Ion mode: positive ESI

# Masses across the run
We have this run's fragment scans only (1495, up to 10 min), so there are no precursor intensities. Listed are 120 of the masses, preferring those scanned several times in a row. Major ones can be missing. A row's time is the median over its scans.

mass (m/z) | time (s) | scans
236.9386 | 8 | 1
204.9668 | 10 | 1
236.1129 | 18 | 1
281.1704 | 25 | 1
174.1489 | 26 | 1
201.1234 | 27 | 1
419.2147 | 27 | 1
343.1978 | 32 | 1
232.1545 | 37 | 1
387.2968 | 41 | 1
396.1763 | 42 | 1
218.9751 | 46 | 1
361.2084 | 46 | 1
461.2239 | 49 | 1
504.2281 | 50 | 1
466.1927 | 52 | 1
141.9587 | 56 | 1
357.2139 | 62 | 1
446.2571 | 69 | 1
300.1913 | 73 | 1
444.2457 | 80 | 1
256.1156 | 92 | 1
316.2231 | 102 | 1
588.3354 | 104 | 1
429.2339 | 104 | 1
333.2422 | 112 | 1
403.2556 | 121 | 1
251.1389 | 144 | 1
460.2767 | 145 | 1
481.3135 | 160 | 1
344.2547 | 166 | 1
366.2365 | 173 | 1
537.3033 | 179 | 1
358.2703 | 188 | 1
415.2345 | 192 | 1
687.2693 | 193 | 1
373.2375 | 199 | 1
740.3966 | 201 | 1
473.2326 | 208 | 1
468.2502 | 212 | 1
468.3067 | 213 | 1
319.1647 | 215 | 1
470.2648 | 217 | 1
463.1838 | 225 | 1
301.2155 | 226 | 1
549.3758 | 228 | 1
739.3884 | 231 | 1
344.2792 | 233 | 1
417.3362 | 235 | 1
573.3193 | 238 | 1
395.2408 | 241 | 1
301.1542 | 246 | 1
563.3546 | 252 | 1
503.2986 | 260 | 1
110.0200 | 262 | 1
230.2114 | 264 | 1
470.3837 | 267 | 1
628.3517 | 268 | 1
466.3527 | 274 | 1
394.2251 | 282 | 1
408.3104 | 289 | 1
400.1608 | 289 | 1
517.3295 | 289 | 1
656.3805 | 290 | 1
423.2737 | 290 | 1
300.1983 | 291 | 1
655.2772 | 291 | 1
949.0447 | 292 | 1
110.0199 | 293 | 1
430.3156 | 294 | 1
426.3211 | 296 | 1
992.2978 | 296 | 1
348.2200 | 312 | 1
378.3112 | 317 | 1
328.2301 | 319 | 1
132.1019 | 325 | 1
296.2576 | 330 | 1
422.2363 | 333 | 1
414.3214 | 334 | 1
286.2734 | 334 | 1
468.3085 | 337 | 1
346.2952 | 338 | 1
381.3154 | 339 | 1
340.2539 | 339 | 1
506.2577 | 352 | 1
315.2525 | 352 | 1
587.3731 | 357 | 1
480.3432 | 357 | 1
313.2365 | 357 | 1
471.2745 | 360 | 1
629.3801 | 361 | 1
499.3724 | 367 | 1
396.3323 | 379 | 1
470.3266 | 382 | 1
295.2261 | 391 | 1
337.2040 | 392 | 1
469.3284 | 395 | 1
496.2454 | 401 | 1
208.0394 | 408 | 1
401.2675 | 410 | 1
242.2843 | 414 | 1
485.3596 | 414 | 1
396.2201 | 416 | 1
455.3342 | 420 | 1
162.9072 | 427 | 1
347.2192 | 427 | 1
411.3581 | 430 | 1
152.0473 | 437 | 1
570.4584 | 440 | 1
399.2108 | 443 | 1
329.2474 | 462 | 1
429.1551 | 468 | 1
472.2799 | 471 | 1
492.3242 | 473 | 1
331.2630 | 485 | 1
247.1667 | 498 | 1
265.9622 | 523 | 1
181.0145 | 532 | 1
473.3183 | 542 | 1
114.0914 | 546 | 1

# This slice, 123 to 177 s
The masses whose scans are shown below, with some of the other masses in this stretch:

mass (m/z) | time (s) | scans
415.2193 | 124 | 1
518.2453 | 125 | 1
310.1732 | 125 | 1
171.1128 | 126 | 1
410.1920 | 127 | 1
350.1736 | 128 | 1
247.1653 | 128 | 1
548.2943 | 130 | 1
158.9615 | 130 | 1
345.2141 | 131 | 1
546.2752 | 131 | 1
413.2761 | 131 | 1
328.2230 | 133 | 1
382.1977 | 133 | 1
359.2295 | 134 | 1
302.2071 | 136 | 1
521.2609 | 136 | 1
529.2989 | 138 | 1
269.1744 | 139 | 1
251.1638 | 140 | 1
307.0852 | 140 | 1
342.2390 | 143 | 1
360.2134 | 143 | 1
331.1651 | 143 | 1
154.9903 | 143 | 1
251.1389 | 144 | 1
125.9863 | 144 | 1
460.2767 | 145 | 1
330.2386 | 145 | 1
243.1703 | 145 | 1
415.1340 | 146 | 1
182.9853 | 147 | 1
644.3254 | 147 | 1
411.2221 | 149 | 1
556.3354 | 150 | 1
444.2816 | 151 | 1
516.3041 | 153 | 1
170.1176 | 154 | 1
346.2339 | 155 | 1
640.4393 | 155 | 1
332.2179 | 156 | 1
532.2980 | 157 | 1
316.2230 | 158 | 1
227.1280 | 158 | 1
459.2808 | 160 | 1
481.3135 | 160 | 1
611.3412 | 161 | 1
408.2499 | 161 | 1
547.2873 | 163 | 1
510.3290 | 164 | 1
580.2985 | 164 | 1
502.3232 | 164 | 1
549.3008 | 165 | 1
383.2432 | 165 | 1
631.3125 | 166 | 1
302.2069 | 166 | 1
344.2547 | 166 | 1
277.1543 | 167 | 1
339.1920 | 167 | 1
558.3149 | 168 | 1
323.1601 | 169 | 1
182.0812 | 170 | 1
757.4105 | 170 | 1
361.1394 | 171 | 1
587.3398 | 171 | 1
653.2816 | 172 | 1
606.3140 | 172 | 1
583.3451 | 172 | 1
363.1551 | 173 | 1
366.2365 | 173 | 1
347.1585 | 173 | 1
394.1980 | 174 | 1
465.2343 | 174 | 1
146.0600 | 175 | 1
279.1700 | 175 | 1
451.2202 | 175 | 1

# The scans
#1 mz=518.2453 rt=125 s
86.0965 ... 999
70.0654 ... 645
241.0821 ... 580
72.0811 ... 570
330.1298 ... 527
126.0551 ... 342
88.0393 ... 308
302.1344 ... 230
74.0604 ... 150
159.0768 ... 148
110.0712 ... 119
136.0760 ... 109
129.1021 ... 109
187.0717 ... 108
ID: Small ions: 159.0768 C6H11N2O3+, 136.0760 C8H10NO+, 129.1021 C6H13N2O+, 126.0551 C6H8NO2+, 110.0712 C5H8N3+, 88.0393 C3H6NO2+, 86.0965 C5H12N+, 74.0604 C3H8NO+, 72.0811 C4H10N+, 70.0654 C4H8N+.

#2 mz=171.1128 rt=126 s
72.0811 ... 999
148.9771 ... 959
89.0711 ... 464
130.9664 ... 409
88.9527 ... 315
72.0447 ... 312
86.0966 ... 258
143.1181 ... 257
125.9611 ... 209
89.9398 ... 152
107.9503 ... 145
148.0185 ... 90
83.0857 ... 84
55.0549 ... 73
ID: C8H15N2O2+; most likely C8H14N2O2 as [M+H]+. No structure assigned.
Peaks:
  143.1181 C7H15N2O+ loss of CO
  89.0711 C3H9N2O+ loss of C5H6O
  86.0966 C5H12N+ loss of C3H3NO2
  83.0857 C6H11+ loss of C2H4N2O2
  72.0811 C4H10N+ loss of C4H5NO2
  72.0447 C3H6NO+ loss of C5H9NO
  55.0549 C4H7+
Candidates for C8H14N2O2 [M+H]+, with the chance of each:
  2-methyl-5-propan-2-yl-2,5-dihydropyrazine-3,6-diol, CC1N=C(O)C(C(C)C)N=C1O 0.06
  3-(2-methylpropyl)piperazine-2,5-dione, CC(C)CC1NC(=O)CNC1=O 0.04
  none of these 0.90

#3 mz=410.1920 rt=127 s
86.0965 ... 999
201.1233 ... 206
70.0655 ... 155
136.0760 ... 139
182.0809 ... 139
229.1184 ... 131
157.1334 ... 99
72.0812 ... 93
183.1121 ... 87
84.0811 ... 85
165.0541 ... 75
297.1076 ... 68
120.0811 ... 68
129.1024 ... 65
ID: [M+H]+ of C19H27N3O7; a weak lead is Ile-Asp-Tyr, CCC(C)C(N)C(=O)NC(CC(=O)O)C(=O)NC(Cc1ccc(O)cc1)C(=O)O or something close to it. Likely class: Polypeptides.
Peaks:
  297.1076 C13H17N2O6+
  229.1184 C10H17N2O4+
  201.1233 C9H17N2O3+
  183.1121 C9H15N2O2+
  182.0809 C9H12NO3+
  165.0541 C9H9O3+
  157.1334 C8H17N2O+
  136.0760 C8H10NO+
  129.1024 C6H13N2O+
  120.0811 C8H10N+
  86.0965 C5H12N+
  84.0811 C5H10N+
  72.0812 C4H10N+
  70.0655 C4H8N+
Candidates for C19H27N3O7 [M+H]+, with the chance of each:
  Ile-Asp-Tyr, CCC(C)C(N)C(=O)NC(CC(=O)O)C(=O)NC(Cc1ccc(O)cc1)C(=O)O 0.37
  Leu-Asp-Tyr, CC(C)CC(N)C(=O)NC(CC(=O)O)C(=O)NC(Cc1ccc(O)cc1)C(=O)O 0.08
  none of these 0.55

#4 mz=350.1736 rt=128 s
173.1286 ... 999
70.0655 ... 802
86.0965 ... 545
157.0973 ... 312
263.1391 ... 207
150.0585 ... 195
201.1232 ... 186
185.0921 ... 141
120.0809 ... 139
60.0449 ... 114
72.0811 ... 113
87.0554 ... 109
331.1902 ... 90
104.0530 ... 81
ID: C14H28N3O5S+; most likely C14H27N3O5S as [M+H]+. No structure assigned. Likely class: Carboxylic acids and derivatives.
Peaks:
  263.1391 C14H19N2O3+
  201.1232 C9H17N2O3+
  185.0921 C8H13N2O3+
  173.1286 C8H17N2O2+
  157.0973 C7H13N2O2+
  150.0585 C5H12NO2S+
  120.0809 C8H10N+
  104.0530 C4H10NS+
  87.0554 C3H7N2O+
  86.0965 C5H12N+
  72.0811 C4H10N+
  70.0655 C4H8N+
  60.0449 C2H6NO+

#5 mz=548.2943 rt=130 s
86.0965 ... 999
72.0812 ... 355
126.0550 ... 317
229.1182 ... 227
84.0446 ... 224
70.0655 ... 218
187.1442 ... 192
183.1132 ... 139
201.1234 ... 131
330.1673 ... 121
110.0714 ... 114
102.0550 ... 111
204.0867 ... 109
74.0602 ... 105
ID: C23H42N5O10+; most likely C23H41N5O10 as [M+H]+. No structure assigned. A better scan would help confirm this.
Peaks:
  229.1182 C10H17N2O4+
  204.0867 C8H14NO5+
  201.1234 C9H17N2O3+
  187.1442 C9H19N2O2+
  183.1132 C9H15N2O2+
  126.0550 C6H8NO2+
  110.0714 C5H8N3+
  102.0550 C4H8NO2+
  86.0965 C5H12N+
  84.0446 C4H6NO+
  74.0602 C3H8NO+
  72.0812 C4H10N+
  70.0655 C4H8N+

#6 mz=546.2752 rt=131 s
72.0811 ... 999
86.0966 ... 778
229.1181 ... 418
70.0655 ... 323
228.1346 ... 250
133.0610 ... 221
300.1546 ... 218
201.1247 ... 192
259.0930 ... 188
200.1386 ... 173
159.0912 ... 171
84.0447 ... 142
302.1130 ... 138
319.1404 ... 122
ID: Small ions: 159.0912 C10H11N2+, 86.0966 C5H12N+, 84.0447 C4H6NO+, 72.0811 C4H10N+, 70.0655 C4H8N+.

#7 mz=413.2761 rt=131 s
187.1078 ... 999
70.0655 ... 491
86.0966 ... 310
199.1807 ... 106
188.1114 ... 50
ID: [M+H]+ of C20H36N4O5; a weak lead is CCC(C)C(NC(=O)C(N)CC(C)C)C(=O)N1CCCC1C(=O)NC(C)C(=O)O or something close to it. Likely class: Polypeptides.
Peaks:
  199.1807 C11H23N2O+
  187.1078 C8H15N2O3+
  86.0966 C5H12N+
  70.0655 C4H8N+
Candidates for C20H36N4O5 [M+H]+, with the chance of each:
  CCC(C)C(NC(=O)C(N)CC(C)C)C(=O)N1CCCC1C(=O)NC(C)C(=O)O 0.18
  CCC(C)C(N)C(=O)NC(C(=O)N1CCCC1C(=O)NC(C)C(=O)O)C(C)CC (in silico) 0.06
  none of these 0.76

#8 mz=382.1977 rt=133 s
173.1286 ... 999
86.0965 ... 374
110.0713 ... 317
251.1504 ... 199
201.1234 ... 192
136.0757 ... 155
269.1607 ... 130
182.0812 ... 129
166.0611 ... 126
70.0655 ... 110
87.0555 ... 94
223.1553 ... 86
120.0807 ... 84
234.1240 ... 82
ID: C18H28N3O6+; most likely C18H27N3O6 as [M+H]+. No structure assigned. Likely class: Polypeptides.
Peaks:
  234.1240 C12H16N3O2+
  201.1234 C9H17N2O3+
  182.0812 C9H12NO3+
  173.1286 C8H17N2O2+
  166.0611 C7H8N3O2+
  136.0757 C8H10NO+
  120.0807 C8H10N+
  110.0713 C5H8N3+
  87.0555 C3H7N2O+
  86.0965 C5H12N+
  70.0655 C4H8N+

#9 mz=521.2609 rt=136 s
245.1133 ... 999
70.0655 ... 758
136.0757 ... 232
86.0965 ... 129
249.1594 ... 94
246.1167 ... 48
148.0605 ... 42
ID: Small ions: 136.0757 C8H10NO+, 86.0965 C5H12N+, 70.0655 C4H8N+. Candidate ion formulas, none certain: C25H37N4O8+, score 0.15.

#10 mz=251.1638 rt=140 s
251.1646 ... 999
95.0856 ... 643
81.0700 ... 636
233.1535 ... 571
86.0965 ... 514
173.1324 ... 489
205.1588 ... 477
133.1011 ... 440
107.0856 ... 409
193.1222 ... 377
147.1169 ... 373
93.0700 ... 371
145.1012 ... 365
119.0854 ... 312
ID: Neutral losses: H2O to 233.1535, CH2O2 to 205.1588. Small ions: 173.1324 C13H17+, 147.1169 C11H15+, 145.1012 C11H13+, 133.1011 C10H13+, 119.0854 C9H11+, 107.0856 C8H11+, 95.0856 C7H11+, 93.0700 C7H9+, 86.0965 C5H12N+, 81.0700 C6H9+.

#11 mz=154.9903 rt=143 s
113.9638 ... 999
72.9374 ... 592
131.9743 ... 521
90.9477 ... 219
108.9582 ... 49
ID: Likely inorganic or metal-containing ion.

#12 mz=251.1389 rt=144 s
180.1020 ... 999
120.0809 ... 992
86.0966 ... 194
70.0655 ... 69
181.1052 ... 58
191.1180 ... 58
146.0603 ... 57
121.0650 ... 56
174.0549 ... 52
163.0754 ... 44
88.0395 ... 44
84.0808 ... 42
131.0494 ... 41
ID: [M+H]+ of C13H18N2O3; a weak lead is COC(=O)C(Cc1ccccc1)NC(=O)C(C)N or something close to it. Likely class: Carboxylic acids and derivatives.
Peaks:
  191.1180 C11H15N2O+ loss of C2H4O2
  180.1020 C10H14NO2+ loss of C3H5NO
  174.0549 C10H8NO2+
  163.0754 C10H11O2+ loss of C3H8N2O
  146.0603 C9H8NO+
  131.0494 C9H7O+
  121.0650 C8H9O+
  120.0809 C8H10N+
  88.0395 C3H6NO2+
  86.0966 C5H12N+
  84.0808 C5H10N+
  70.0655 C4H8N+

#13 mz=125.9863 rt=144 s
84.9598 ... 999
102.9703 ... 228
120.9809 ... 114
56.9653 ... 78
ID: Probably not a sample metabolite as such: calcium adduct ion, CaC3H4NO2+.

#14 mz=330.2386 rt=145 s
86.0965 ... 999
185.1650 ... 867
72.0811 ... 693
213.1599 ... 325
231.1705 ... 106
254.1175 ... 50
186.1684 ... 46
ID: C16H32N3O4+; most likely C16H31N3O4 as [M+H]+. No structure assigned. Likely class: Polypeptides.
Peaks:
  231.1705 C11H23N2O3+ loss of C5H9NO
  213.1599 C11H21N2O2+
  185.1650 C10H21N2O+
  86.0965 C5H12N+
  72.0811 C4H10N+
Candidates for C16H31N3O4 [M+H]+, with the chance of each:
  Leu-Val-Val, CC(C)CC(N)C(=O)NC(C(=O)NC(C(=O)O)C(C)C)C(C)C 0.11
  Ile-Val-Val, CCC(C)C(N)C(=O)NC(C(=O)NC(C(=O)O)C(C)C)C(C)C 0.05
  Val-Ile-Val, CCC(C)C(NC(=O)C(N)C(C)C)C(=O)NC(C(=O)O)C(C)C 0.05
  Val-Leu-Val, CC(C)CC(NC(=O)C(N)C(C)C)C(=O)NC(C(=O)O)C(C)C 0.03
  none of these 0.76

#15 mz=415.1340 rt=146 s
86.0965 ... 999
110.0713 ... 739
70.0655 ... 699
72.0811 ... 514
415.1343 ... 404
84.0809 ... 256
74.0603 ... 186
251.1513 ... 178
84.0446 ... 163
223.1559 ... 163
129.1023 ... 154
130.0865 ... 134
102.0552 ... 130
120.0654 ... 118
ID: [M+Na]+ of C16H20N6O6; best candidate, uncertain: COC(=O)NC(C(=O)OC)C(O)Cc1c(C)nc2n(C)c3nc[nH]c3c(=O)n12. Likely class: Carboxylic acids and derivatives. Another ion of the same compound would help confirm this.
Peaks:
  415.1343 C16H20N6NaO6+ (precursor)
  130.0865 C6H12NO2+
  129.1023 C6H13N2O+
  120.0654 C4H10NO3+
  110.0713 C5H8N3+
  102.0552 C4H8NO2+
  86.0965 C5H12N+
  84.0809 C5H10N+
  84.0446 C4H6NO+
  74.0603 C3H8NO+
  72.0811 C4H10N+
  70.0655 C4H8N+

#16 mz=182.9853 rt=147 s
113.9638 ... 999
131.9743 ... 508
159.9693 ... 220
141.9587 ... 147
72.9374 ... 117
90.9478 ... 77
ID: Likely inorganic or metal-containing ion.

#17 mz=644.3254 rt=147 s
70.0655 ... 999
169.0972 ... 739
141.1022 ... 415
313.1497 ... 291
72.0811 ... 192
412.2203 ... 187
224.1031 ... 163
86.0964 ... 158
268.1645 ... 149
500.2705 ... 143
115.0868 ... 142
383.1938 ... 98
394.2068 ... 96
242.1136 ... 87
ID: Small ions: 169.0972 C8H13N2O2+, 141.1022 C7H13N2O+, 115.0868 C5H11N2O+, 86.0964 C5H12N+, 72.0811 C4H10N+, 70.0655 C4H8N+.

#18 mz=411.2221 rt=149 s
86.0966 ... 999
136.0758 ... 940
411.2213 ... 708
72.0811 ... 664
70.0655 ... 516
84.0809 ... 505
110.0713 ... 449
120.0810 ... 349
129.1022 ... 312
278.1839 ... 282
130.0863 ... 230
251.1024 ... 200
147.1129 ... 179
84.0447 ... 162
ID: Small ions: 147.1129 C6H15N2O2+, 136.0758 C8H10NO+, 130.0863 C6H12NO2+, 129.1022 C6H13N2O+, 120.0810 C8H10N+, 110.0713 C5H8N3+, 86.0966 C5H12N+, 84.0809 C5H10N+, 84.0447 C4H6NO+, 72.0811 C4H10N+, 70.0655 C4H8N+. Candidate ion formulas, none certain: C19H31N4O6+, score 0.12.

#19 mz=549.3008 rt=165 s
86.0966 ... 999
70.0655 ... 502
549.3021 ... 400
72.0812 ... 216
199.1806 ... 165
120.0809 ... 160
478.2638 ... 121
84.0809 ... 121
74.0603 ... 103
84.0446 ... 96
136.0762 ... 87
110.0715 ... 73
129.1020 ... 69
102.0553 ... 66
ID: Small ions: 136.0762 C8H10NO+, 120.0809 C8H10N+, 110.0715 C5H8N3+, 102.0553 C4H8NO2+, 86.0966 C5H12N+, 84.0809 C5H10N+, 84.0446 C4H6NO+, 74.0603 C3H8NO+, 72.0812 C4H10N+, 70.0655 C4H8N+. Candidate ion formulas, none certain: C29H45N2O6S+, score 0.09; C24H42N6NaO7+, score 0.09.

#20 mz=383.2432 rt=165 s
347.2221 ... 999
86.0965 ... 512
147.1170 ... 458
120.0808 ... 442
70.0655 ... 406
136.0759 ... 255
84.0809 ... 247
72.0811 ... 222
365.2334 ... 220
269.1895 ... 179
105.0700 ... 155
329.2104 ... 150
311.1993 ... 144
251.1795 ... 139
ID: Neutral losses: H2O to 365.2334, 2 H2O to 347.2221. Small ions: 147.1170 C11H15+, 136.0759 C8H10NO+, 120.0808 C8H10N+, 105.0700 C8H9+, 86.0965 C5H12N+, 84.0809 C5H10N+, 72.0811 C4H10N+, 70.0655 C4H8N+. Candidate ion formulas, none certain: C22H31N4O2+, score 0.43.

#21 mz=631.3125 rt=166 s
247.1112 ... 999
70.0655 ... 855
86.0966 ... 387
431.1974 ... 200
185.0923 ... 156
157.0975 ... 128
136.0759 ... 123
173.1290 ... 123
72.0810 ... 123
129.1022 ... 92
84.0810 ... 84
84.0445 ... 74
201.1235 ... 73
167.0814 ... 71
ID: Ion formula probably C27H47N6O9S+. Another ion of the same compound would help confirm this.
Peaks:
  201.1235 C9H17N2O3+
  185.0923 C8H13N2O3+
  173.1290 C8H17N2O2+
  167.0814 C8H11N2O2+
  157.0975 C7H13N2O2+
  136.0759 C8H10NO+
  129.1022 C6H13N2O+
  86.0966 C5H12N+
  84.0810 C5H10N+
  84.0445 C4H6NO+
  72.0810 C4H10N+
  70.0655 C4H8N+

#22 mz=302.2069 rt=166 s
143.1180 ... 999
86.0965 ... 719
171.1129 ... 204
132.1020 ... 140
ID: C14H28N3O4+; most likely C14H27N3O4 as [M+H]+. No structure assigned.
Peaks:
  171.1129 C8H15N2O2+
  143.1180 C7H15N2O+
  132.1020 C6H14NO2+
  86.0965 C5H12N+
Candidates for C14H27N3O4 [M+H]+, with the chance of each:
  Gly-Ile-Ile, CCC(C)C(NC(=O)C(NC(=O)CN)C(C)CC)C(=O)O 0.17
  Gly-Leu-Ile, CCC(C)C(NC(=O)C(CC(C)C)NC(=O)CN)C(=O)O 0.05
  Gly-Ile-Leu, CCC(C)C(NC(=O)CN)C(=O)NC(CC(C)C)C(=O)O 0.04
  none of these 0.74

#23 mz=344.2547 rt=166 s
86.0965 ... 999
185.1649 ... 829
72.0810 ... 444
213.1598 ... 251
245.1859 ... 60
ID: C17H34N3O4+; most likely C17H33N3O4 as [M+H]+. No structure assigned.
Peaks:
  245.1859 C12H25N2O3+ loss of C5H9NO
  213.1598 C11H21N2O2+
  185.1649 C10H21N2O+
  86.0965 C5H12N+
  72.0810 C4H10N+
Candidates for C17H33N3O4 [M+H]+, with the chance of each:
  Val-Ile-Ile, CCC(C)C(NC(=O)C(NC(=O)C(N)C(C)C)C(C)CC)C(=O)O 0.06
  Val-Ile-Leu, CCC(C)C(NC(=O)C(N)C(C)C)C(=O)NC(CC(C)C)C(=O)O 0.04
  Val-Leu-Ile, CCC(C)C(NC(=O)C(CC(C)C)NC(=O)C(N)C(C)C)C(=O)O 0.03
  none of these 0.87

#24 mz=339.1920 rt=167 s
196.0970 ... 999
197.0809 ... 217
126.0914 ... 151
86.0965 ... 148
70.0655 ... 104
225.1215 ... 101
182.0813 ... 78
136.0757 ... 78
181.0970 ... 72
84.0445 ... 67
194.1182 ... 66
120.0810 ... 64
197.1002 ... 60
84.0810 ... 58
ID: Small ions: 136.0757 C8H10NO+, 126.0914 C7H12NO+, 120.0810 C8H10N+, 86.0965 C5H12N+, 84.0810 C5H10N+, 84.0445 C4H6NO+, 70.0655 C4H8N+. Candidate ion formulas, none certain: C17H27N2O5+, score 0.27.

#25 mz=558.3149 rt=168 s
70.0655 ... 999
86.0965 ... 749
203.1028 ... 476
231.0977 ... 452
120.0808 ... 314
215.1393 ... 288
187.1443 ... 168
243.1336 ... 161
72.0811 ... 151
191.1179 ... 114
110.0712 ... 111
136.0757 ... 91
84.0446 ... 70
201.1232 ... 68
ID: Small ions: 136.0757 C8H10NO+, 120.0808 C8H10N+, 110.0712 C5H8N3+, 86.0965 C5H12N+, 84.0446 C4H6NO+, 72.0811 C4H10N+, 70.0655 C4H8N+. Candidate ion formulas, none certain: C28H45N3NaO7+, score 0.09.

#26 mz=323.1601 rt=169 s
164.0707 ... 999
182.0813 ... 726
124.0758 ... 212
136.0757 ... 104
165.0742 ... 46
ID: Ion formula probably C16H23N2O5+.
Peaks:
  182.0813 C9H12NO3+
  164.0707 C9H10NO2+
  136.0757 C8H10NO+
  124.0758 C7H10NO+

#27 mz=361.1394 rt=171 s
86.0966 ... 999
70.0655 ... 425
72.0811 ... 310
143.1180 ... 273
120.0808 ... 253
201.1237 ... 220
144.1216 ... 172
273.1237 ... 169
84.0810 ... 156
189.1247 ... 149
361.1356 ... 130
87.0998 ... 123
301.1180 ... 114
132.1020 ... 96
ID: Ion formula probably C18H21N2O6+.
Peaks:
  361.1356 C18H21N2O6+ (precursor)
  301.1180 C16H17N2O4+ loss of C2H4O2
  273.1237 C15H17N2O3+ loss of C3H4O3
  143.1180 C7H15N2O+
  132.1020 C6H14NO2+
  120.0808 C8H10N+
  86.0966 C5H12N+
  84.0810 C5H10N+
  72.0811 C4H10N+
  70.0655 C4H8N+

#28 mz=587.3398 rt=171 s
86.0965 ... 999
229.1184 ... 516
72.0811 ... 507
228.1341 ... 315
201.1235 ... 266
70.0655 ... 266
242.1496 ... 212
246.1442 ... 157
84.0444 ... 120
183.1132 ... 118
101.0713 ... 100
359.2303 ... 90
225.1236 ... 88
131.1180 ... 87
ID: Ion formula probably C26H47N6O9+.
Peaks:
  246.1442 C10H20N3O4+
  242.1496 C11H20N3O3+
  229.1184 C10H17N2O4+
  228.1341 C10H18N3O3+
  225.1236 C11H17N2O3+
  201.1235 C9H17N2O3+
  183.1132 C9H15N2O2+
  131.1180 C6H15N2O+
  101.0713 C4H9N2O+
  86.0965 C5H12N+
  84.0444 C4H6NO+
  72.0811 C4H10N+
  70.0655 C4H8N+

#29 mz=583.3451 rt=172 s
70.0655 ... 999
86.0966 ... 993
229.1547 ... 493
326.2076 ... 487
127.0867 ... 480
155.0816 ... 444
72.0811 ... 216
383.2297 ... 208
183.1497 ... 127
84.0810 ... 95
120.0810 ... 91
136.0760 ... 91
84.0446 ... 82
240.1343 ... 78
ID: Small ions: 155.0816 C7H11N2O2+, 136.0760 C8H10NO+, 127.0867 C6H11N2O+, 120.0810 C8H10N+, 86.0966 C5H12N+, 84.0810 C5H10N+, 84.0446 C4H6NO+, 72.0811 C4H10N+, 70.0655 C4H8N+. Candidate ion formulas, none certain: C27H47N6O8+, score 0.40.

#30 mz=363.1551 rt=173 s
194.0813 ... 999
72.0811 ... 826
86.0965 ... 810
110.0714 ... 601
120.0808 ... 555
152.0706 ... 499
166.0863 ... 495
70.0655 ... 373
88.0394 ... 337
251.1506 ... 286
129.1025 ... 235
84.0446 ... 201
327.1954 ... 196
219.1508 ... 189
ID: C18H23N2O6+; most likely C18H22N2O6 as [M+H]+. No structure assigned. A better scan would help confirm this.
Peaks:
  194.0813 C10H12NO3+
  166.0863 C9H12NO2+
  152.0706 C8H10NO2+
  129.1025 C6H13N2O+
  120.0808 C8H10N+
  88.0394 C3H6NO2+
  86.0965 C5H12N+
  84.0446 C4H6NO+
  72.0811 C4H10N+
  70.0655 C4H8N+

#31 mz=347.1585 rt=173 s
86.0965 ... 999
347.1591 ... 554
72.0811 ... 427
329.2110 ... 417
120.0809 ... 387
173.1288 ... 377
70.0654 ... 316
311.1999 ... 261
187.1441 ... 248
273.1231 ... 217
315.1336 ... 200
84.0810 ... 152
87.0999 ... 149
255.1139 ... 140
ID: Neutral losses: CH4O to 315.1336. Small ions: 173.1288 C8H17N2O2+, 120.0809 C8H10N+, 86.0965 C5H12N+, 84.0810 C5H10N+, 72.0811 C4H10N+, 70.0654 C4H8N+.

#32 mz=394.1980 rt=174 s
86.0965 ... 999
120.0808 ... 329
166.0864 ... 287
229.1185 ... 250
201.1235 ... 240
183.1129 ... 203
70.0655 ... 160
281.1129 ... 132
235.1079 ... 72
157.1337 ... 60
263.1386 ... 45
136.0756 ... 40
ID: C19H28N3O6+; most likely C19H27N3O6 as [M+H]+. No structure assigned.
Peaks:
  281.1129 C13H17N2O5+
  263.1386 C14H19N2O3+
  235.1079 C12H15N2O3+
  229.1185 C10H17N2O4+
  201.1235 C9H17N2O3+
  183.1129 C9H15N2O2+
  166.0864 C9H12NO2+
  157.1337 C8H17N2O+
  136.0756 C8H10NO+
  120.0808 C8H10N+
  86.0965 C5H12N+
  70.0655 C4H8N+

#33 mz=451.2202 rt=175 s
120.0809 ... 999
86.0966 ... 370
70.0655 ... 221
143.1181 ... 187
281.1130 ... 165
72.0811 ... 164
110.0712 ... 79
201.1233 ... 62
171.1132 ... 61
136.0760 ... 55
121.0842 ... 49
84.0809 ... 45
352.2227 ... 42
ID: Ion formula probably C21H31N4O7+. This spectrum alone may not be enough to confirm it.
Peaks:
  352.2227 C18H30N3O4+ loss of C3HNO3
  281.1130 C13H17N2O5+
  201.1233 C9H17N2O3+
  171.1132 C8H15N2O2+
  143.1181 C7H15N2O+
  136.0760 C8H10NO+
  120.0809 C8H10N+
  110.0712 C5H8N3+
  86.0966 C5H12N+
  84.0809 C5H10N+
  72.0811 C4H10N+
  70.0655 C4H8N+

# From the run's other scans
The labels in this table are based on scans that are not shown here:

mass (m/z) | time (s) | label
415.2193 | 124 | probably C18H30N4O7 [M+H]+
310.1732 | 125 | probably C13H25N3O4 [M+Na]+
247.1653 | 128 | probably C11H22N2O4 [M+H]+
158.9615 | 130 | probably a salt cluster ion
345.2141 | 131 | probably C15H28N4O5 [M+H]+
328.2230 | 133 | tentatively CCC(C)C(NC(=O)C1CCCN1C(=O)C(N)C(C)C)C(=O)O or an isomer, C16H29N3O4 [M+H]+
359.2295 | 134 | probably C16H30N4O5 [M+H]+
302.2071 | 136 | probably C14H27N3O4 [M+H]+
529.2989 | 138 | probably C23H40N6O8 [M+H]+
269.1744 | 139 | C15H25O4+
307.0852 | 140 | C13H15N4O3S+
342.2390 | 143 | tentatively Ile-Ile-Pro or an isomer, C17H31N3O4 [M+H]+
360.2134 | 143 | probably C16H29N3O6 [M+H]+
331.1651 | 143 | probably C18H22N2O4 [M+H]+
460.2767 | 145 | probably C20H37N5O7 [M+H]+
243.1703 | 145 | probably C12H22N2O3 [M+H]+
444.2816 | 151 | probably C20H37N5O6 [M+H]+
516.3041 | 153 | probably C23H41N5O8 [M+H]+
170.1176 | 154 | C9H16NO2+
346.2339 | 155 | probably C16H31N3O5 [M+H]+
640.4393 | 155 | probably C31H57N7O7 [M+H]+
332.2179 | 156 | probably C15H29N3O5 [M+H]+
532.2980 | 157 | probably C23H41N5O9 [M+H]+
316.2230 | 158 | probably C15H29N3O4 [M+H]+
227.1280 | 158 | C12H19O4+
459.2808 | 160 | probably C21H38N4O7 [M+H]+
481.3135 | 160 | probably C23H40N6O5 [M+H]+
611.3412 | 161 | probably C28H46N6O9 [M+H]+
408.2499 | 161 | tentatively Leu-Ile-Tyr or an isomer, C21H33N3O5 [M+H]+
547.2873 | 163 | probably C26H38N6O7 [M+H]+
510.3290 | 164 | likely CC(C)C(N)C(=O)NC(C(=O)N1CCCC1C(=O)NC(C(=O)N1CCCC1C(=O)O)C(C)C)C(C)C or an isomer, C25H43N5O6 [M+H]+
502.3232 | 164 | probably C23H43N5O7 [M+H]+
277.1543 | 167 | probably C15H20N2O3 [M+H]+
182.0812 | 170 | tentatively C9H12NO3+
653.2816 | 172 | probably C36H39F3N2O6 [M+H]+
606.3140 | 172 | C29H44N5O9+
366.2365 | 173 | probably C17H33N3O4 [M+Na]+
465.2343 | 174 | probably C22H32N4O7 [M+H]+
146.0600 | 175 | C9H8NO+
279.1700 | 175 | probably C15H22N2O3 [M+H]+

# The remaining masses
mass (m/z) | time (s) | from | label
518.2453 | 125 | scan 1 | unlabelled
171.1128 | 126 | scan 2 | probably C8H14N2O2 [M+H]+
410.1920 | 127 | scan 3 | tentatively Ile-Asp-Tyr or an isomer, C19H27N3O7 [M+H]+
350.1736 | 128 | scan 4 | probably C14H27N3O5S [M+H]+
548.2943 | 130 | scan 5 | probably C23H41N5O10 [M+H]+
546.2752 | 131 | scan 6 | unlabelled
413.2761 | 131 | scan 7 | tentatively CCC(C)C(NC(=O)C(N)CC(C)C)C(=O)N1CCCC1C(=O)NC(C)C(=O)O or an isomer, C20H36N4O5 [M+H]+
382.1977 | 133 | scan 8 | probably C18H27N3O6 [M+H]+
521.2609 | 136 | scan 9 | unlabelled
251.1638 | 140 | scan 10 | unlabelled
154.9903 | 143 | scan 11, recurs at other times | probably an inorganic or metal-containing ion (perhaps background, or a peak's tail)
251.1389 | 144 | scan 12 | tentatively COC(=O)C(Cc1ccccc1)NC(=O)C(C)N or an isomer, C13H18N2O3 [M+H]+
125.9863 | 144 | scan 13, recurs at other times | probably a calcium adduct ion (perhaps background, or a peak's tail)
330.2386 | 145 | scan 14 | probably C16H31N3O4 [M+H]+
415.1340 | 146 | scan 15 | tentatively COC(=O)NC(C(=O)OC)C(O)Cc1c(C)nc2n(C)c3nc[nH]c3c(=O)n12, C16H20N6O6 [M+Na]+
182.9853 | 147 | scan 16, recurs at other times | probably an inorganic or metal-containing ion (perhaps background, or a peak's tail)
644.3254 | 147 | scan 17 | unlabelled
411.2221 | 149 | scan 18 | unlabelled
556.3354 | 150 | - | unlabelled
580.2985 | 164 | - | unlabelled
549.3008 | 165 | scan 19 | unlabelled
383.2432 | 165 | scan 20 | unlabelled
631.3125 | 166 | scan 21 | tentatively C27H47N6O9S+
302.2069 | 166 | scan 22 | probably C14H27N3O4 [M+H]+
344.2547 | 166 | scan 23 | probably C17H33N3O4 [M+H]+
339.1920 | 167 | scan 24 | unlabelled
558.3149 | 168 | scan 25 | unlabelled
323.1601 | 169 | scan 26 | tentatively C16H23N2O5+
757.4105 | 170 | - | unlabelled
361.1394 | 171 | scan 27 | tentatively C18H21N2O6+
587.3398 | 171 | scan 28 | tentatively C26H47N6O9+
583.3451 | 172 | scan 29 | unlabelled
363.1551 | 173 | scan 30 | probably C18H22N2O6 [M+H]+
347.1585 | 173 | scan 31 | unlabelled
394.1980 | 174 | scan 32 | probably C19H27N3O6 [M+H]+
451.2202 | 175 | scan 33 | tentatively C21H31N4O7+